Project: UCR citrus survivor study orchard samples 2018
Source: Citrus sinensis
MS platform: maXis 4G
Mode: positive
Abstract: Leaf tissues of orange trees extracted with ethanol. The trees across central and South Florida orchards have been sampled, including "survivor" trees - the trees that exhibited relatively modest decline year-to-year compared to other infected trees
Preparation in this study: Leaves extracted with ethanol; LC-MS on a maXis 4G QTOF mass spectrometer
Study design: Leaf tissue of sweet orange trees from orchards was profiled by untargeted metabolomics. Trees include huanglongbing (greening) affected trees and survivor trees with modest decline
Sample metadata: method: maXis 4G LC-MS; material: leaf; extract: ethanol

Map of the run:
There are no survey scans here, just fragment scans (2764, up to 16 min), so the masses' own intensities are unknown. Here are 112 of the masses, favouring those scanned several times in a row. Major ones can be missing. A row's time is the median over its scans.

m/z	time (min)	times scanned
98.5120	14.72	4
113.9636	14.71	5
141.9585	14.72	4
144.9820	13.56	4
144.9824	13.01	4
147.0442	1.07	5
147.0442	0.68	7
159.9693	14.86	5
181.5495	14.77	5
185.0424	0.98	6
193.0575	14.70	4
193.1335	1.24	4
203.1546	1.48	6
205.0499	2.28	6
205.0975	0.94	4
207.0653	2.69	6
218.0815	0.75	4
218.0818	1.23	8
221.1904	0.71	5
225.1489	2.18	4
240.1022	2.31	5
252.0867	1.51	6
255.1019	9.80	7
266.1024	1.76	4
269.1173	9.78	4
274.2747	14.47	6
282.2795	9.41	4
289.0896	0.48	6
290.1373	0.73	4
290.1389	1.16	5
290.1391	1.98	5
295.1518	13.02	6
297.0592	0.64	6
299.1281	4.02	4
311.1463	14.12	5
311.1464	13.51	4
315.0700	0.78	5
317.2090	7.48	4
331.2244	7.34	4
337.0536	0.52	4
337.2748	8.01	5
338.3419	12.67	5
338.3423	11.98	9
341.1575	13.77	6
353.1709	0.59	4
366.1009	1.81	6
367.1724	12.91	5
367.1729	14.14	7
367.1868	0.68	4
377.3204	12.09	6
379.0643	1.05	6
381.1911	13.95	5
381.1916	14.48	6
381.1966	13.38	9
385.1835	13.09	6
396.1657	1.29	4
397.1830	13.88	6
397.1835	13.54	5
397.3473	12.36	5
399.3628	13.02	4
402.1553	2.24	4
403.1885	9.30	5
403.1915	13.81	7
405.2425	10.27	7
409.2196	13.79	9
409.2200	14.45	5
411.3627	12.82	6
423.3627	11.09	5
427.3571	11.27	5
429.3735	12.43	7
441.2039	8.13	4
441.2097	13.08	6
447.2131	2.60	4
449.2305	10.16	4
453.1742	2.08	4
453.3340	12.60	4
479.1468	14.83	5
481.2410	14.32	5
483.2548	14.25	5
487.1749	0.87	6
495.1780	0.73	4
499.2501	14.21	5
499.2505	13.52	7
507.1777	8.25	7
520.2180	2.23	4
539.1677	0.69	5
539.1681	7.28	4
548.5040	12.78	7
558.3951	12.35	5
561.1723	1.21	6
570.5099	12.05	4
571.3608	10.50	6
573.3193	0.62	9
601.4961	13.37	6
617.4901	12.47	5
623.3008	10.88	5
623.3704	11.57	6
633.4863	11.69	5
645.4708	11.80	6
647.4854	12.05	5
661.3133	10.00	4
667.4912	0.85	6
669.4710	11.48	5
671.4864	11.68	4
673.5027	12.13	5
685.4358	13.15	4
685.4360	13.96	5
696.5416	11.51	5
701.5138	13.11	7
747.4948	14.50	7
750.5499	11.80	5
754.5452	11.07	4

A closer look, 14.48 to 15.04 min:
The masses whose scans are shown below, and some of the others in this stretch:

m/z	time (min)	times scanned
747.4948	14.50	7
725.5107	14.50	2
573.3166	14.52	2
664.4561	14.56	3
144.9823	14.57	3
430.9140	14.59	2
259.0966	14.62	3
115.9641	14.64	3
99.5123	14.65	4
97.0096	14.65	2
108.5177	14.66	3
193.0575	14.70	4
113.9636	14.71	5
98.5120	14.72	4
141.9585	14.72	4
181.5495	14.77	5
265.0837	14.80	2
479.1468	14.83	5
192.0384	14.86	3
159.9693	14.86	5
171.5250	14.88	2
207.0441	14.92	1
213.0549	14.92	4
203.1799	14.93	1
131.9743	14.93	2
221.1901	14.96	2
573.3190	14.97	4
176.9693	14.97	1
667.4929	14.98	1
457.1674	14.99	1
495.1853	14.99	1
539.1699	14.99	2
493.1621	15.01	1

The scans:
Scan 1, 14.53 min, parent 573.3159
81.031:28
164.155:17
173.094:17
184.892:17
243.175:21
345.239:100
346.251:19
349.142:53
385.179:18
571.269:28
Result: No confident match or formula.

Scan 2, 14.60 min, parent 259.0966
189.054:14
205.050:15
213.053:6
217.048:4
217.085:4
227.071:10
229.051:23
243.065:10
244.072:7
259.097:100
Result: C15H15O4+; most likely C15H14O4 as [M+H]+. No structure assigned. Class: Coumarins and derivatives.
Fragment ions: 189.054 C11H9O3+ (loss of C4H6O); 205.050 C11H9O4+ (loss of C4H6); 213.053 C13H9O3+ (loss of C2H6O); 217.085 C13H13O3+ (loss of C2H2O); 227.071 C14H11O3+ (loss of CH4O); 243.065 C14H11O4+ (loss of CH4); 259.097 precursor
Candidates for C15H14O4 [M+H]+, with the chance of each: Xanthoxyletin, COc1c2c(cc3oc(=O)ccc13)OC(C)(C)C=C2 24%; 5-Methoxyseselin, COc1cc2c(c3oc(=O)ccc13)C=CC(C)(C)O2 7%; something else 69%

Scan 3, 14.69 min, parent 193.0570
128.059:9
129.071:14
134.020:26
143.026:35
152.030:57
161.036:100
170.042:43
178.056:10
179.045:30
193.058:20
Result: Reads as calcium adduct ion (CaC6H17O2S+).

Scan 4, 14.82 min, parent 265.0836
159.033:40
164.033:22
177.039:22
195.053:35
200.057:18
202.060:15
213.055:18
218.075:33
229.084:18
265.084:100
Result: Best ion formula, uncertain: C15H14NaO3+. This ion alone may not settle the call. Much of the strong signal is not assigned to this ion.

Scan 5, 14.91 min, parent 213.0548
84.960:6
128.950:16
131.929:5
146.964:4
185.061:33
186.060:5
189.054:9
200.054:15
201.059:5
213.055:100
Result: Best ion formula, uncertain: C13H9O3+. A better scan would help confirm this.

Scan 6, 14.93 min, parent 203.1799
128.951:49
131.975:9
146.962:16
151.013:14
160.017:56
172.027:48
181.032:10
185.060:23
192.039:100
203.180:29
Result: Best ion formula, uncertain: C15H23+. This ion alone may not settle the call. Much of the strong signal is not assigned to this ion.

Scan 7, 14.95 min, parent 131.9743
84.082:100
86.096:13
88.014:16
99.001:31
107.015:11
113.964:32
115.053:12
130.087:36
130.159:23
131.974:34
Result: Neutral losses: H2O to 113.964.

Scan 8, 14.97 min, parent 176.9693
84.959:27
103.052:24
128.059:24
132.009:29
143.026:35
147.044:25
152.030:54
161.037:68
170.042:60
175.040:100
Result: No confident match or formula.

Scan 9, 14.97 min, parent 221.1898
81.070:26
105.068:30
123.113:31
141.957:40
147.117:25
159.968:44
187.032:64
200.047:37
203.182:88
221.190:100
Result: Composition C15H25O+; not identified further. Much of the strong signal is not assigned to this ion.

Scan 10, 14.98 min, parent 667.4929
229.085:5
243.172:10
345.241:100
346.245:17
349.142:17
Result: Best ion formula, uncertain: C40H68NaO6+.
Fragment ions: 229.085 C14H13O3+; 243.172 C15H24NaO+; 345.241 C20H34NaO3+

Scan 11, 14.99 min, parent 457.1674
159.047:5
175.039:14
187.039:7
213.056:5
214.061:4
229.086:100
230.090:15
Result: Possibly a dimer of the ion at 229.086.

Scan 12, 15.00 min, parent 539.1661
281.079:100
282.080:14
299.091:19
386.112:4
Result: Composition C30H28NaO8+; not identified further. A better scan would help confirm this.
Fragment ions: 299.091 C17H15O5+

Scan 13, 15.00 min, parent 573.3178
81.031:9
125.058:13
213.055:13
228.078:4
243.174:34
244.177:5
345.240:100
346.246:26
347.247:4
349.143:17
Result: Best ion formula, uncertain: C34H46NaO6+.
Fragment ions: 81.031 C3H6NaO+; 125.058 C5H10NaO2+; 213.055 C13H9O3+; 243.174 C17H23O+; 345.240 C20H34NaO3+; 349.143 C22H21O4+

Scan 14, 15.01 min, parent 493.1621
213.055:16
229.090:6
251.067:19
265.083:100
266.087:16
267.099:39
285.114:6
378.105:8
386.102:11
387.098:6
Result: Best ion formula, uncertain: C29H26NaO6+.
Fragment ions: 213.055 C13H9O3+; 251.067 C14H12NaO3+; 265.083 C15H14NaO3+; 267.099 C15H16NaO3+; 387.098 C25H16NaO3+ (loss of C4H10O3)

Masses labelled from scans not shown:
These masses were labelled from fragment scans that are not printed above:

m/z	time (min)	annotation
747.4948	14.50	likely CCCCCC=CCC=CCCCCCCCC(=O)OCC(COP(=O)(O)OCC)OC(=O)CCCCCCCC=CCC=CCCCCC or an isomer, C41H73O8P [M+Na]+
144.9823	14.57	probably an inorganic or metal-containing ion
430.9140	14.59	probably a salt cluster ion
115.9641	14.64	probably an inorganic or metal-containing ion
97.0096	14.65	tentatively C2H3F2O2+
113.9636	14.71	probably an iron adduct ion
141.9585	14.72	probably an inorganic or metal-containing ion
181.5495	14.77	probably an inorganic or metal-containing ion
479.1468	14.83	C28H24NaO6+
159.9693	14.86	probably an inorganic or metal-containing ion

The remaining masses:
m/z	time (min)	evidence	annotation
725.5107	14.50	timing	probably [M+H]+ of the molecule that gives 747.4948 (C41H73O8P)
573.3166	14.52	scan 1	unknown
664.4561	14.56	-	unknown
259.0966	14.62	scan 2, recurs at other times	probably C15H14O4 [M+H]+ (perhaps background, or a peak's tail)
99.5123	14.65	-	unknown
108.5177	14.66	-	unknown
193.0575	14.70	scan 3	probably a calcium adduct ion
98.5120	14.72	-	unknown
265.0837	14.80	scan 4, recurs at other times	tentatively C15H14NaO3+ (the spectrum may be mixed) (perhaps background, or a peak's tail)
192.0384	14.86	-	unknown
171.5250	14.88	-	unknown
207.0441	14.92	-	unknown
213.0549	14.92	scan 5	tentatively C13H9O3+
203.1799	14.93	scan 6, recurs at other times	tentatively C15H23+ (the spectrum may be mixed) (perhaps background, or a peak's tail)
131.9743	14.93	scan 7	unknown
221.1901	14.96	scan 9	probably C15H25O+ (the spectrum may be mixed)
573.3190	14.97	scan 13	tentatively C34H46NaO6+
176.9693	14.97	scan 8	unknown
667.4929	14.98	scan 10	tentatively C40H68NaO6+
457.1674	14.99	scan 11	unknown
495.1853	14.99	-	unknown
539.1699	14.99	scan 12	probably C30H28NaO8+
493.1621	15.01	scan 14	tentatively C29H26NaO6+

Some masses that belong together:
- At 14.50 min, 2 masses probably come from one molecule, likely CCCCCC=CCC=CCCCCCCCC(=O)OCC(COP(=O)(O)OCC)OC(=O)CCCCCCCC=CCC=CCCCCC or an isomer (C41H73O8P): 747.4948 [M+Na]+ and 725.5107 [M+H]+.